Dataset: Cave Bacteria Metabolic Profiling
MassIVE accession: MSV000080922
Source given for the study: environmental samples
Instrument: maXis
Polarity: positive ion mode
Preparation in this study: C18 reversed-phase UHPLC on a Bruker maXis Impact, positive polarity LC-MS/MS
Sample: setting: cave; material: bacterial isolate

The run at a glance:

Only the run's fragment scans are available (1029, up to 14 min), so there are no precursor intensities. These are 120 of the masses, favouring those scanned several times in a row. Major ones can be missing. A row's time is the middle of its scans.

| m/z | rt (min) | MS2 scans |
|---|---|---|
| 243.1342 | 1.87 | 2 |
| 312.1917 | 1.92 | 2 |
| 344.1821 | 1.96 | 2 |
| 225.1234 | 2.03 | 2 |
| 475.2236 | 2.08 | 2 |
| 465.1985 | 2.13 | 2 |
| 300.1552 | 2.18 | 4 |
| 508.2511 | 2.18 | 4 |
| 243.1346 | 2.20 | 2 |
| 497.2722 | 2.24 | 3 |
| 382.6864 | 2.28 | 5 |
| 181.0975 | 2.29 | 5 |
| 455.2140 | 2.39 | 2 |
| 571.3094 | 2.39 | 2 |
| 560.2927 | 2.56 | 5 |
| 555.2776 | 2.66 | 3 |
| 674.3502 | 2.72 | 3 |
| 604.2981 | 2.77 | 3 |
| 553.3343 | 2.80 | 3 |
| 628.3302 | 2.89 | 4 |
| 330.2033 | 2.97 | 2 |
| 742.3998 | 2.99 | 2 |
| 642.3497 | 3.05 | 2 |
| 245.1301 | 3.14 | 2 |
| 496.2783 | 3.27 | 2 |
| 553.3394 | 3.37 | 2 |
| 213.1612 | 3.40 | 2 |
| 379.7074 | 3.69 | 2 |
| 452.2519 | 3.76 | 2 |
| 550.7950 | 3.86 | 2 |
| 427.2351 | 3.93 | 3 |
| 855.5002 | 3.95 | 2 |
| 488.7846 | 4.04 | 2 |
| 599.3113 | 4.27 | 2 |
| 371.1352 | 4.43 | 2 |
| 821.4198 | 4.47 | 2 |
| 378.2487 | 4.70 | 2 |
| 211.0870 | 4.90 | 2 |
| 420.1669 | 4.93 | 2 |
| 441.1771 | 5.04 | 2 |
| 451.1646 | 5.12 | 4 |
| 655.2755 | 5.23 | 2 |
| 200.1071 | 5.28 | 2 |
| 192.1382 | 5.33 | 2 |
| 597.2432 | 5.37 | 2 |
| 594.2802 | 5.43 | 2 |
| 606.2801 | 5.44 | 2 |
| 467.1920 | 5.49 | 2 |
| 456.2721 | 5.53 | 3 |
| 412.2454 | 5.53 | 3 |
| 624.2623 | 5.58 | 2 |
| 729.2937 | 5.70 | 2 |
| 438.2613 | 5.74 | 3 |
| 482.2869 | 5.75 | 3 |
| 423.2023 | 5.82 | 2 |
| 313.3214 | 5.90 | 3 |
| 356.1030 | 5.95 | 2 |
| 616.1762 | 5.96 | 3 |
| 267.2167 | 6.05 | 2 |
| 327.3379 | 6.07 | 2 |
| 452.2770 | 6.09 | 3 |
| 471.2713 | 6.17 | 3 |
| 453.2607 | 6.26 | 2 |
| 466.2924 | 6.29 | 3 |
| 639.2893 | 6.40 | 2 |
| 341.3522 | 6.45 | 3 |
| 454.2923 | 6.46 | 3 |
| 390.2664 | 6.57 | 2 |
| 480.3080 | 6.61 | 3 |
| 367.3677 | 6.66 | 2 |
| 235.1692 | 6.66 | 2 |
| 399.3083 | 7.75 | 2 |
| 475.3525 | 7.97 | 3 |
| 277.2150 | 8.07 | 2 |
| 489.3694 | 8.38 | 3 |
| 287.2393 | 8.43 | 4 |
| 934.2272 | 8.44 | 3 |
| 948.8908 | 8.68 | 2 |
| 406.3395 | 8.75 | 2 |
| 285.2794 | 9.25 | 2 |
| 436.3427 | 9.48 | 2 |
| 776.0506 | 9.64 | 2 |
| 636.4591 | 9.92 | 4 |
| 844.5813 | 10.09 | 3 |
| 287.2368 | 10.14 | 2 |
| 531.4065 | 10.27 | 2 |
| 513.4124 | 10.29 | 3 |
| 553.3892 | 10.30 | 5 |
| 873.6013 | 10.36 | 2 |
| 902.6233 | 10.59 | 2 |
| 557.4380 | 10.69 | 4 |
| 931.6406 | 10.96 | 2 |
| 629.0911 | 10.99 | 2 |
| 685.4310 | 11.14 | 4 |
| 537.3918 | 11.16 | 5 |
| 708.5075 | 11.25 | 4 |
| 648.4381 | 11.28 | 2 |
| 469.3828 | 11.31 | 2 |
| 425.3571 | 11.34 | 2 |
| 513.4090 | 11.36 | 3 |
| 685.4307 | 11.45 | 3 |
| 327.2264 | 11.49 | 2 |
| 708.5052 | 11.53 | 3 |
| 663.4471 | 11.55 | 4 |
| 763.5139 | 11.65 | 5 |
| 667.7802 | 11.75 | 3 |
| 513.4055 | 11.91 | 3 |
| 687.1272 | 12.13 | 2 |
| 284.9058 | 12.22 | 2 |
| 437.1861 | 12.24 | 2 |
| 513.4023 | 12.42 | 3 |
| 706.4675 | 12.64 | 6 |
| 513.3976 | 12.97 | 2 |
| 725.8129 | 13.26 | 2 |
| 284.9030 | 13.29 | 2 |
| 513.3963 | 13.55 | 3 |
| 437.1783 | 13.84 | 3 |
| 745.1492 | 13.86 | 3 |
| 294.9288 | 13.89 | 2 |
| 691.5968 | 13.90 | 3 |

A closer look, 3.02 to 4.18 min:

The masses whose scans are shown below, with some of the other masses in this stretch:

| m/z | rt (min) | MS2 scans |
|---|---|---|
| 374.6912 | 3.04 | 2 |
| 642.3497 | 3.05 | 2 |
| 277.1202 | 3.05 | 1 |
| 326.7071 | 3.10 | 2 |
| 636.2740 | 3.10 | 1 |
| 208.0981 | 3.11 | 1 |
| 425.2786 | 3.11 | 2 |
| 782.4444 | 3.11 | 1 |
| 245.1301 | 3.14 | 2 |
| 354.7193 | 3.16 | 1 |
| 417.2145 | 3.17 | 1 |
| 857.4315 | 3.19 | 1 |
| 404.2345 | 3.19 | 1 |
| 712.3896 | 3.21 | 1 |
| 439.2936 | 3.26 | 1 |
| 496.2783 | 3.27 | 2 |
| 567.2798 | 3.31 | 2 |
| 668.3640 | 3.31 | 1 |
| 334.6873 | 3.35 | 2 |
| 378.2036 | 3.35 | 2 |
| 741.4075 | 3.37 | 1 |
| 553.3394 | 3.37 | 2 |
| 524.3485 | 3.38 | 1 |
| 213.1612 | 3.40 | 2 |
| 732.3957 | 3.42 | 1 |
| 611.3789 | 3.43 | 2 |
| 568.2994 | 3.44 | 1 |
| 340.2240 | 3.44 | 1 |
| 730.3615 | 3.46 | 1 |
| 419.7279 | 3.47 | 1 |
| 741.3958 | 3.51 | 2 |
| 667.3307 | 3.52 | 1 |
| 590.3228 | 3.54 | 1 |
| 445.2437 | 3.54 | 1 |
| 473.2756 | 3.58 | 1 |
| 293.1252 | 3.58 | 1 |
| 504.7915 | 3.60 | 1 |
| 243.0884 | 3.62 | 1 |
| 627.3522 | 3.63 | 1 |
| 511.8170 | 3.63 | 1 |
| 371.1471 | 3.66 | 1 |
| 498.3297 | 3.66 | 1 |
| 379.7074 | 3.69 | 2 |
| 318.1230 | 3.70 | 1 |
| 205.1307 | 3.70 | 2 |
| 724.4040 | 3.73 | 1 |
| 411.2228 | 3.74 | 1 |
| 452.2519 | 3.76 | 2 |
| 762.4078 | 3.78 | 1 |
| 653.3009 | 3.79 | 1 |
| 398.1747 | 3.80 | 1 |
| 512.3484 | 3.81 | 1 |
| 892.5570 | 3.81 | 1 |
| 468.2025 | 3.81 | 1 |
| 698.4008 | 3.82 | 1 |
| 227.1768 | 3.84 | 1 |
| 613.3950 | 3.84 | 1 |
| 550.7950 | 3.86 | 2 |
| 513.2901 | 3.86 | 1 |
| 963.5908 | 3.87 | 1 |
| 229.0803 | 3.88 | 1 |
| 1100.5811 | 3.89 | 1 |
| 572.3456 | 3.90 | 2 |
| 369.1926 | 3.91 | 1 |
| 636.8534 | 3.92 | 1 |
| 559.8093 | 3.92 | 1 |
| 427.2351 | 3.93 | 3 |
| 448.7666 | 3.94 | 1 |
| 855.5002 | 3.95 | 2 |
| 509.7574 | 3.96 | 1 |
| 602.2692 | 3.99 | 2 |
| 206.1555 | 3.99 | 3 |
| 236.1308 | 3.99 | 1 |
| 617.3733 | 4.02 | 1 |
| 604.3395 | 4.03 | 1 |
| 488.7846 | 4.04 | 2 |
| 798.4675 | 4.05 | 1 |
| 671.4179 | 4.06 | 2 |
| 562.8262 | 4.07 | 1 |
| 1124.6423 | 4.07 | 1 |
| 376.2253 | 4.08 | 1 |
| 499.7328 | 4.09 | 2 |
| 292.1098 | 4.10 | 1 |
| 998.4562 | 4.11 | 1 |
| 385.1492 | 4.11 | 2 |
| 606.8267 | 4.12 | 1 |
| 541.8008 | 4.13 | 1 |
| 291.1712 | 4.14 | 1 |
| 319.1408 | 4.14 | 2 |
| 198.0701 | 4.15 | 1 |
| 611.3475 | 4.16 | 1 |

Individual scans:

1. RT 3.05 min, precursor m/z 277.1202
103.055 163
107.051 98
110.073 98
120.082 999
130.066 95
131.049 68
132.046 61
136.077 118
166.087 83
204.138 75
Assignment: Ion formula probably C14H17N2O4+. This scan alone may not settle the call.
Assigned peaks:
103.055 = C8H7+
107.051 = C7H7O+
120.082 = C8H10N+
130.066 = C9H8N+
131.049 = C9H7O+
132.046 = C8H6NO+
136.077 = C8H10NO+
166.087 = C9H12NO2+

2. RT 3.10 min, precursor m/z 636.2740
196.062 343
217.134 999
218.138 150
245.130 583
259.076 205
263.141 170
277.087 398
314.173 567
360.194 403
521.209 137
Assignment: Ion C29H42N5O9S+, likely [M+H]+ of C29H41N5O9S; structure open.
Chance of each structure for C29H41N5O9S [M+H]+:
0.14 CS(=O)CCC(NC(=O)C(N)CCC(=O)O)C(=O)N1CCCC1C(=O)NC(Cc1ccccc1)C(=O)N1CCCC1C(=O)O (in silico)
0.86 other
Assigned peaks:
217.134 = C13H17N2O+

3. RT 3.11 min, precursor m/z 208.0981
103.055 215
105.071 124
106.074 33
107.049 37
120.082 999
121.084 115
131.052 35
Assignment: Level 2: N-acetylphenylalanine | C11H13NO3 | [M+H]+ | CC(=O)NC(Cc1ccccc1)C(=O)O.
Assigned peaks:
103.055 = C8H7+
107.049 = C7H7O+
120.082 = C8H10N+ phenylalanine immonium

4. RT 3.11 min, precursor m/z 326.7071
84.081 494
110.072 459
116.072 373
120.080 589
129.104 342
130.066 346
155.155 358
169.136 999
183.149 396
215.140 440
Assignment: By mass alone: 116.072 C5H10NO2+, 84.081 C5H10N+.

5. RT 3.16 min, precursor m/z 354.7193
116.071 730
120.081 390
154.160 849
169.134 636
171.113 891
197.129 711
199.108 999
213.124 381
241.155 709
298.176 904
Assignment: By mass alone: 154.160 C10H20N+, 116.071 C5H10NO2+.

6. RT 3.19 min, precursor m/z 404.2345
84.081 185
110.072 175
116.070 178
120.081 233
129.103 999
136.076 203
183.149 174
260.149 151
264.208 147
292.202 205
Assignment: By mass alone: 116.070 C5H10NO2+, 84.081 C5H10N+.

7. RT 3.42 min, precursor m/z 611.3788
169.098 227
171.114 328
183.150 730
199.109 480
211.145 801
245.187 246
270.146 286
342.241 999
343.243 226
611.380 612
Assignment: Ion C29H51N6O8+, likely [M+H]+ of C29H50N6O8; structure open.
Assigned peaks:
169.098 = C8H13N2O2+
171.114 = C8H15N2O2+
183.150 = C10H19N2O+
199.109 = C9H15N2O3+
211.145 = C11H19N2O2+
611.380 = C29H51N6O8+ precursor

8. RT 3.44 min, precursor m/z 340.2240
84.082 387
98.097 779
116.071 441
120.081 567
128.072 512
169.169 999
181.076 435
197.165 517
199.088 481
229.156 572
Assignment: By mass alone: 169.169 C10H21N2+, 116.071 C5H10NO2+, 98.097 C6H12N+, 84.082 C5H10N+. Formula candidates: C17H30N3O4+, score 0.29.

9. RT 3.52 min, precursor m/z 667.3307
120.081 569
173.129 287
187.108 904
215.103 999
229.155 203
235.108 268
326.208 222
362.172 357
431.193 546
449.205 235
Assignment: Unassigned.

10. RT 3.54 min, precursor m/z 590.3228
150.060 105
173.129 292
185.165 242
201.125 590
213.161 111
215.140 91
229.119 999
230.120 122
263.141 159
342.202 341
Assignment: Ion formula probably C26H48N5O8S+.
Chance of each structure for C26H47N5O8S [M+H]+:
0.06 CCC(C)C(N)C(=O)NC(CCC(=O)O)C(=O)NC(C(=O)NC(C(=O)NC(CCSC)C(=O)O)C(C)C)C(C)C
0.05 CCC(C)C(NC(=O)C(NC(=O)C(N)CCC(=O)O)C(C)C)C(=O)NC(C(=O)NC(CCSC)C(=O)O)C(C)C (in silico)
0.89 other
Assigned peaks:
150.060 = C5H12NO2S+
173.129 = C8H17N2O2+
185.165 = C10H21N2O+
201.125 = C9H17N2O3+
213.161 = C11H21N2O2+
215.140 = C10H19N2O3+
229.119 = C10H17N2O4+

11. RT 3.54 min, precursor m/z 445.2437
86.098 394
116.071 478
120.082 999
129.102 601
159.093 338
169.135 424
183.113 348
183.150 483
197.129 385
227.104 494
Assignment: By mass alone: 116.071 C5H10NO2+, 86.098 C5H12N+.

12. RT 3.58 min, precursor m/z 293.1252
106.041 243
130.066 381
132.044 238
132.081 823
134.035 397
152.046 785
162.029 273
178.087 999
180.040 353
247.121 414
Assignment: Losses from the precursor: CH2O2 to 247.121. Formula candidates: C13H17N4O4+, score 0.52. The first would be C13H16N4O4 as [M+H]+. Under C13H17N4O4+: fragment formulas: 247.121 C12H15N4O2+, 180.040 C7H6N3O3+, 178.087 C10H12NO2+, 162.029 C7H4N3O2+, 152.046 C6H6N3O2+, 134.035 C6H4N3O+, 132.081 C9H10N+, 132.044 C8H6NO+, 130.066 C9H8N+, 106.041 C5H4N3+.

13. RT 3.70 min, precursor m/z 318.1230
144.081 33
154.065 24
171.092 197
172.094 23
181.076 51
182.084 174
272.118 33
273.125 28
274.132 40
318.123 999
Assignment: Ion formula C19H16N3O2+; adduct and structure open.
Assigned peaks:
144.081 = C10H10N+
154.065 = C11H8N+
171.092 = C11H11N2+
181.076 = C12H9N2+
272.118 = C18H14N3+ (CH2O2 lost)
274.132 = C18H16N3+ (CO2 lost)
318.123 = C19H16N3O2+ precursor

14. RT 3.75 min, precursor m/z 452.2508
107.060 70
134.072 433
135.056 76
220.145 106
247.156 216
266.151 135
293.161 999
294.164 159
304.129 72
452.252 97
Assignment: Not annotated.

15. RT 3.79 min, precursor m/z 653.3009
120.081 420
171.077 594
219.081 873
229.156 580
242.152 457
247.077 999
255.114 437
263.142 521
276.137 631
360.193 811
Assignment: By mass alone: 120.081 C8H10N+.

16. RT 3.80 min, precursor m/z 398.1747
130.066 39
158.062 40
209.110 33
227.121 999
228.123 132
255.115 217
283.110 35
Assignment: Ion C21H24N3O5+, likely [M+H]+ of C21H23N3O5; structure open.
Chance of each structure for C21H23N3O5 [M+H]+:
0.21 O=C(Cc1c[nH]c2ccccc12)C(=O)N1CCCC1C(=O)N1CCCC1C(=O)O (in silico)
0.79 other
Assigned peaks:
158.062 = C10H8NO+
227.121 = C14H15N2O+

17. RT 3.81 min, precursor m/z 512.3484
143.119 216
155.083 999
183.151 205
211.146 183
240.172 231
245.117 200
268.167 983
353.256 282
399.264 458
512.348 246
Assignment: Ion C25H46N5O6+, likely [M+H]+ of C25H45N5O6; structure open.
Assigned peaks:
143.119 = C7H15N2O+
155.083 = C7H11N2O2+
183.151 = C10H19N2O+
245.117 = C15H17O3+
512.348 = C25H46N5O6+ precursor

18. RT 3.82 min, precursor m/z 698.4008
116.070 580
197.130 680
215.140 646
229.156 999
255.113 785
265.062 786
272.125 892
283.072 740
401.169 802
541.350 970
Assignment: Ion formula probably C32H56N7O10+. This scan alone may not settle the call.
Assigned peaks:
116.070 = C5H10NO2+
215.140 = C10H19N2O3+
229.156 = C11H21N2O3+
255.113 = C15H15N2O2+
401.169 = C16H25N4O8+

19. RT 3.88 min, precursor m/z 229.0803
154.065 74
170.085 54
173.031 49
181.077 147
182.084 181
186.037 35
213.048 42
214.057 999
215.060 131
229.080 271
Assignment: Ion C13H13N2S+, likely [M+H]+ of C13H12N2S; structure open.
Chance of each structure for C13H12N2S [M+H]+:
0.41 1-methyl-4-methylthio-beta-carboline, CSc1cnc(C)c2[nH]c3ccccc3c12
0.03 CSc1ccc2c(c1)[nH]c1c(C)nccc12 (in silico)
0.03 CSc1cc2c([nH]c3ccccc32)c(C)n1 (in silico)
0.53 other
Assigned peaks:
154.065 = C11H8N+ (C2H5NS lost)
181.077 = C12H9N2+ (CH4S lost)
213.048 = C12H9N2S+ (CH4 lost)
229.080 = C13H13N2S+ precursor

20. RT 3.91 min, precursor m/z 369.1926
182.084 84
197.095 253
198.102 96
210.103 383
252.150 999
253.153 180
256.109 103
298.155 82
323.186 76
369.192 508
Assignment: Ion C20H25N4O3+, likely [M+H]+ of C20H24N4O3; structure open.
Assigned peaks:
197.095 = C14H13O+
198.102 = C12H12N3+
210.103 = C13H12N3+
252.150 = C16H18N3+
298.155 = C17H20N3O2+ (C3H5NO lost)
323.186 = C19H23N4O+ (CH2O2 lost)
369.192 = C20H25N4O3+ precursor

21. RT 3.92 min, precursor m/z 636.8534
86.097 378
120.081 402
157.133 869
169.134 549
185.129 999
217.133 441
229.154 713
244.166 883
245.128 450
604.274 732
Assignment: By mass alone: 86.097 C5H12N+.

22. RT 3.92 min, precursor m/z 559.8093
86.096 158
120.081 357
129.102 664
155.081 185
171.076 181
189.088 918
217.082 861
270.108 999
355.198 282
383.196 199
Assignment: By mass alone: 86.096 C5H12N+.

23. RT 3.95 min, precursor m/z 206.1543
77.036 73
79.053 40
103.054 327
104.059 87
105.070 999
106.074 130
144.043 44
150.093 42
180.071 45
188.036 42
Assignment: Ion formula C13H20NO+; adduct and structure open. This scan alone may not settle the call.
Assigned peaks:
103.054 = C8H7+
105.070 = C8H9+
150.093 = C9H12NO+ (C4H8 lost)

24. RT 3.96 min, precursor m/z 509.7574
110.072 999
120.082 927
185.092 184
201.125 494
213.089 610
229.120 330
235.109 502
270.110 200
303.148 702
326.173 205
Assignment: Not annotated.

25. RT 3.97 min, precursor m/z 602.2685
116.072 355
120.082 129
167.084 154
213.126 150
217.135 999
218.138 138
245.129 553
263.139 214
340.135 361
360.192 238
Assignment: Ion C29H40N5O7S+, likely [M+H]+ of C29H39N5O7S; structure open.
Chance of each structure for C29H39N5O7S [M+H]+:
0.22 CSCCC(NC(=O)C1CCC(=O)N1)C(=O)N1CCCC1C(=O)NC(Cc1ccccc1)C(=O)N1CCCC1C(=O)O (in silico)
0.78 other
Assigned peaks:
116.072 = C5H10NO2+
245.129 = C14H17N2O2+

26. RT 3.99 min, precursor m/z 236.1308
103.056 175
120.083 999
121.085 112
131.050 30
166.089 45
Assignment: Tentatively Phe-C4:0, CCCC(=O)NC(Cc1ccccc1)C(=O)O (C13H17NO3, [M+H]+). Class: Carboxylic acids and derivatives.
Chance of each structure for C13H17NO3 [M+H]+:
0.55 Phe-C4:0, CCCC(=O)NC(Cc1ccccc1)C(=O)O
0.06 2-(2-methylpropanoylamino)-3-phenylpropanoic acid, CC(C)C(=O)NC(Cc1ccccc1)C(=O)O
0.39 other
Assigned peaks:
103.056 = C8H7+
120.083 = C8H10N+

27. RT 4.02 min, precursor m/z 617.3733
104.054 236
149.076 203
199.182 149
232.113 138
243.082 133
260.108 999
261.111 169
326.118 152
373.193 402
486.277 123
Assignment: Ion C28H53N6O7S+, likely [M+H]+ of C28H52N6O7S; structure open.
Assigned peaks:
104.054 = C4H10NS+
149.076 = C5H13N2OS+
199.182 = C11H23N2O+

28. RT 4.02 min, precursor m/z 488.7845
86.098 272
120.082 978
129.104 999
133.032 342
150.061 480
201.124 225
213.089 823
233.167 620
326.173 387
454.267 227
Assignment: By mass alone: 86.098 C5H12N+.

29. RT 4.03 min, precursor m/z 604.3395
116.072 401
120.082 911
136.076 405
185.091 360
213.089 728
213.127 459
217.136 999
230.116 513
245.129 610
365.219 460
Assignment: By mass alone: 116.072 C5H10NO2+.

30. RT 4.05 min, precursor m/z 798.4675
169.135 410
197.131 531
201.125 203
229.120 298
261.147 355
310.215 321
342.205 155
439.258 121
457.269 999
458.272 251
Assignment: Ion C37H64N7O12+, likely [M+H]+ of C37H63N7O12; structure open. This scan alone may not settle the call.
Assigned peaks:
169.135 = C9H17N2O+
201.125 = C9H17N2O3+

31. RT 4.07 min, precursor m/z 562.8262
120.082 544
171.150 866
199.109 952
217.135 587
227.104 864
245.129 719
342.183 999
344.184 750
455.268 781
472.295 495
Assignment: No confident match or formula.

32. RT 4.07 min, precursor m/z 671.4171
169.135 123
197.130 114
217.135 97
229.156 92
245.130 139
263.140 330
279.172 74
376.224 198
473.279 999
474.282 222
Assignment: [M+H]+ of C35H54N6O7; a weak lead is CC(C)CC(NC(=O)C(Cc1ccccc1)NC(=O)C1CCCN1C(=O)C1CCCN1C(=O)C(NC(=O)C(N)C(C)C)C(C)C)C(=O)O or something close to it.
Assigned peaks:
169.135 = C9H17N2O+
197.130 = C10H17N2O2+
217.135 = C13H17N2O+
473.279 = C25H37N4O5+

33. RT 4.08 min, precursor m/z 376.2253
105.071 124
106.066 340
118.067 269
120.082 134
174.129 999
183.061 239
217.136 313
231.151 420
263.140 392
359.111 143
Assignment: Ion formula probably C20H30N3O4+. This scan alone may not settle the call.
Assigned peaks:
105.071 = C8H9+
106.066 = C7H8N+
120.082 = C8H10N+
174.129 = C12H16N+
217.136 = C13H17N2O+
231.151 = C14H19N2O+

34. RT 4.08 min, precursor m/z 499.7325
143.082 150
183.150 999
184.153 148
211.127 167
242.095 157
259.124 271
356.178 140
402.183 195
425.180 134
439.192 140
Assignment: Not annotated.

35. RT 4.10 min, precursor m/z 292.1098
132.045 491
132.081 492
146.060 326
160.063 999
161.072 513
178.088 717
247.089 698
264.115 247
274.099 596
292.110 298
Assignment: Ion C17H14N3O2+, likely [M+H]+ of C17H13N3O2; structure open.
Chance of each structure for C17H13N3O2 [M+H]+:
0.08 O=C1Nc2ccccc2C1Cc1nc2ccccc2c(=O)[nH]1 (in silico)
0.06 O=c1c2ccccc2nc2n1C1Nc3ccccc3C1(O)C2
0.86 other
Assigned peaks:
132.045 = C8H6NO+
132.081 = C9H10N+
146.060 = C9H8NO+
161.072 = C9H9N2O+
247.089 = C16H11N2O+ (CH3NO lost)
264.115 = C16H14N3O+ (CO lost)
274.099 = C17H12N3O+ (H2O lost)
292.110 = C17H14N3O2+ precursor

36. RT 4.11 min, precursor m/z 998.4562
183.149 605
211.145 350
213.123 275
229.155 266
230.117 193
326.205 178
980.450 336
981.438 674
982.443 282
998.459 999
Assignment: Losses from the precursor: NH3 to 981.438, H2O to 980.450.

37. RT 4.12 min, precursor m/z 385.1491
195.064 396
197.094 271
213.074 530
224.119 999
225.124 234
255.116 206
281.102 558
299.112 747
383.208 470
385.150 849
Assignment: [M+Na]+ of C16H26O9, probably CC(O)CC(=O)OC(C)CC(=O)OC(C)CC(=O)OC(C)CC(=O)O. Class: Carboxylic acids and derivatives. This scan alone may not settle the call.
Chance of each structure for C16H26O9 [M+Na]+:
0.73 CC(O)CC(=O)OC(C)CC(=O)OC(C)CC(=O)OC(C)CC(=O)O
0.27 other

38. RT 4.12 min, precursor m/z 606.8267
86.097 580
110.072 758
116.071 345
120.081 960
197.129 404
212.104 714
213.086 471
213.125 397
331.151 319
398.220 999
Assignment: By mass alone: 116.071 C5H10NO2+, 86.097 C5H12N+.

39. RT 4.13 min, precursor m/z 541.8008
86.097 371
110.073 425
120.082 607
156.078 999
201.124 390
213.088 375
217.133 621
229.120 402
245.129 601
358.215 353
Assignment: By mass alone: 86.097 C5H12N+.

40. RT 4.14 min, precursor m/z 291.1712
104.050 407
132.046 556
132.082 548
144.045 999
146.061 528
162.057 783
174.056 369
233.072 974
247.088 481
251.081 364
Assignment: Ion formula probably C16H23N2O3+. This scan alone may not settle the call.
Assigned peaks:
104.050 = C7H6N+
132.082 = C9H10N+
144.045 = C9H6NO+
146.061 = C9H8NO+
162.057 = C9H8NO2+
174.056 = C10H8NO2+

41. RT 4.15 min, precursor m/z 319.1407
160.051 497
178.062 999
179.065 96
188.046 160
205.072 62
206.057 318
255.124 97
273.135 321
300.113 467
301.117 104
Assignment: Ion C15H19N4O4+, likely [M+H]+ of C15H18N4O4; structure open. Class: Carboxylic acids and derivatives. This scan alone may not settle the call.
Assigned peaks:
160.051 = C8H6N3O+
178.062 = C8H8N3O2+
188.046 = C9H6N3O2+
205.072 = C9H9N4O2+
206.057 = C9H8N3O3+
255.124 = C14H15N4O+ (CH2O2 + H2O lost)
273.135 = C14H17N4O2+ (CH2O2 lost)

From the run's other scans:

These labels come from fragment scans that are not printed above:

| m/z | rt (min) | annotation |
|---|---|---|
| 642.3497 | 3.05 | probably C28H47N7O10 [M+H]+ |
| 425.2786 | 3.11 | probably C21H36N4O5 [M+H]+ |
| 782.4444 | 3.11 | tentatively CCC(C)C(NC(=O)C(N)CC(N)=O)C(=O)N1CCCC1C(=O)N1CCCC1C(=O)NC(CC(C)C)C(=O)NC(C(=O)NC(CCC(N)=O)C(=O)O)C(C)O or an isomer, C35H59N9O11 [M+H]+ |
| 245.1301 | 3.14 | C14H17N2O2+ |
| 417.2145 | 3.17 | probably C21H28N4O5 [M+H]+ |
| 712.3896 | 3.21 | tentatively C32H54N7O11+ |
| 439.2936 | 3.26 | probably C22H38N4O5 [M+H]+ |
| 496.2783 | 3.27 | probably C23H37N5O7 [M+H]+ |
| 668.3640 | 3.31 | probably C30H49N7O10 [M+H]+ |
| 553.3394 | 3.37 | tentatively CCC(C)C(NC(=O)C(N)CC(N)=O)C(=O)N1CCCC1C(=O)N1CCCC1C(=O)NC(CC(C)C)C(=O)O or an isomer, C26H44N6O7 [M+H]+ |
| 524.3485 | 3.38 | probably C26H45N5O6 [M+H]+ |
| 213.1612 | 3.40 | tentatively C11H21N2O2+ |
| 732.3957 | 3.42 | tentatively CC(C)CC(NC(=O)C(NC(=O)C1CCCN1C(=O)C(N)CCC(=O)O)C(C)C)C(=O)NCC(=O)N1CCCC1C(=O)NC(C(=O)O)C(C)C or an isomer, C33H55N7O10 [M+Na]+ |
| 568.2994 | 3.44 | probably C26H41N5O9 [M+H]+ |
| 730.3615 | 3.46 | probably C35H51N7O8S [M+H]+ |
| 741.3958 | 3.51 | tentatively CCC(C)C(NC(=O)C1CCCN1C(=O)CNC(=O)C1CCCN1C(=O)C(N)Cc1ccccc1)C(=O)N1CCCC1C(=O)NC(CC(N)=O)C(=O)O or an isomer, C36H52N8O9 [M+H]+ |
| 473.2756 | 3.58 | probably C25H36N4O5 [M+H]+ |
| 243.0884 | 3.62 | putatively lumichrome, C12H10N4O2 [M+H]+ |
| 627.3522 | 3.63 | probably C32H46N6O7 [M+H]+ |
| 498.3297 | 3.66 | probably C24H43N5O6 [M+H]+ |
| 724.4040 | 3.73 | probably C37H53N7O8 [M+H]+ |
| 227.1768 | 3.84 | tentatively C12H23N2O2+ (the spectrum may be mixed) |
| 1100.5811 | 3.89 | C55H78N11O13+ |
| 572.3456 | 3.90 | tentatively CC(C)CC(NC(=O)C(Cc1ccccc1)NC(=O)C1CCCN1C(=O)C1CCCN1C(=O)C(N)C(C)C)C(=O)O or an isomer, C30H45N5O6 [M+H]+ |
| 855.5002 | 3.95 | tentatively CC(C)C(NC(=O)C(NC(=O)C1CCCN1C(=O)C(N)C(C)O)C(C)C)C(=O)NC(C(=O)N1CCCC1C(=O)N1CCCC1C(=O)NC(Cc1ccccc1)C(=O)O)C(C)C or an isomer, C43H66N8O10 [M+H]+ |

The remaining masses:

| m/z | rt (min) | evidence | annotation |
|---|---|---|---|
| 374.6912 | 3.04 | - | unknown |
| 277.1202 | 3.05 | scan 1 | tentatively C14H17N2O4+ |
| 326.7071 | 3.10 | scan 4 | unknown |
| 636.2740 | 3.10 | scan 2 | probably C29H41N5O9S [M+H]+ |
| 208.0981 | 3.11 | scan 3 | putatively N-acetylphenylalanine, C11H13NO3 [M+H]+ |
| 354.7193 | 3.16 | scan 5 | unknown |
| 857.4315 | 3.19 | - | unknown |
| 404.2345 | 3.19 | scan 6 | unknown |
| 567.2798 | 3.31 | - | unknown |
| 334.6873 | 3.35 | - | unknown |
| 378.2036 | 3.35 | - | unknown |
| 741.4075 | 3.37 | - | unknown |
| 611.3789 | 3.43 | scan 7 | probably C29H50N6O8 [M+H]+ |
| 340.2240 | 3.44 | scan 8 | unknown |
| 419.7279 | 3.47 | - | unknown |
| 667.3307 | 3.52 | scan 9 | unknown |
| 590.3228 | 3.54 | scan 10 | tentatively C26H48N5O8S+ |
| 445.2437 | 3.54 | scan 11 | unknown |
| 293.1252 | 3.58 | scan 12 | unknown |
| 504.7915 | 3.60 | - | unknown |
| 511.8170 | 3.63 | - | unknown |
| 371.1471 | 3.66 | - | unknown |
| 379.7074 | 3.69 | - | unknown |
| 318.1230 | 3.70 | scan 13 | C19H16N3O2+ |
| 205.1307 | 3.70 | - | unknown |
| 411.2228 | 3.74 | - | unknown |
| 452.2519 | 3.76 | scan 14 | unknown |
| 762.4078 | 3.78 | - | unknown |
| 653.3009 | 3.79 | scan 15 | unknown |
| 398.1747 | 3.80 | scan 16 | probably C21H23N3O5 [M+H]+ |
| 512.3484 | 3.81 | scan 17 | probably C25H45N5O6 [M+H]+ |
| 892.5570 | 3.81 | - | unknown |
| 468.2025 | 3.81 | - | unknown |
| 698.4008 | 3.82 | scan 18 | tentatively C32H56N7O10+ |
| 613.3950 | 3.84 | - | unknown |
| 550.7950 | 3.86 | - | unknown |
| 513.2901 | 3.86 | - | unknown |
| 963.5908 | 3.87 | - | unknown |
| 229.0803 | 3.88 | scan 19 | probably C13H12N2S [M+H]+ |
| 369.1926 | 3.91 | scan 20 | probably C20H24N4O3 [M+H]+ |
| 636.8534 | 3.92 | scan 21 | unknown |
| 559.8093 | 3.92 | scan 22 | unknown |
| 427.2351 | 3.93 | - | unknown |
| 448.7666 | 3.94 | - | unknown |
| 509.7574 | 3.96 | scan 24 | unknown |
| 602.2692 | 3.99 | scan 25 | probably C29H39N5O7S [M+H]+ |
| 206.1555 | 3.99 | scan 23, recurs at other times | probably C13H20NO+ (perhaps background, or a peak's tail) |
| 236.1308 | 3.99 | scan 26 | tentatively Phe-C4:0, C13H17NO3 [M+H]+ |
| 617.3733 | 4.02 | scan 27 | probably C28H52N6O7S [M+H]+ |
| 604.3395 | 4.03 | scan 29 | unknown |
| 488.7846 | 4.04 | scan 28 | unknown |
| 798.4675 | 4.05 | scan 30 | probably C37H63N7O12 [M+H]+ |
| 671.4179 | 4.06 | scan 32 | tentatively CC(C)CC(NC(=O)C(Cc1ccccc1)NC(=O)C1CCCN1C(=O)C1CCCN1C(=O)C(NC(=O)C(N)C(C)C)C(C)C)C(=O)O or an isomer, C35H54N6O7 [M+H]+ |
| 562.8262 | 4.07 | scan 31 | unknown |
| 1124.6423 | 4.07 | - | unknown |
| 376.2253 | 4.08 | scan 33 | tentatively C20H30N3O4+ |
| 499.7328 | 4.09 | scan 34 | unknown |
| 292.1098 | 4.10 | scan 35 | probably C17H13N3O2 [M+H]+ |
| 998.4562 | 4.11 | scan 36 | unknown |
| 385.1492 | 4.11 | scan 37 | likely CC(O)CC(=O)OC(C)CC(=O)OC(C)CC(=O)OC(C)CC(=O)O, C16H26O9 [M+Na]+ |
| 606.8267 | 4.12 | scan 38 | unknown |
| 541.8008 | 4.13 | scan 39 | unknown |
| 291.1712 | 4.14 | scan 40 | tentatively C16H23N2O3+ |
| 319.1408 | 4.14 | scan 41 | probably C15H18N4O4 [M+H]+ |
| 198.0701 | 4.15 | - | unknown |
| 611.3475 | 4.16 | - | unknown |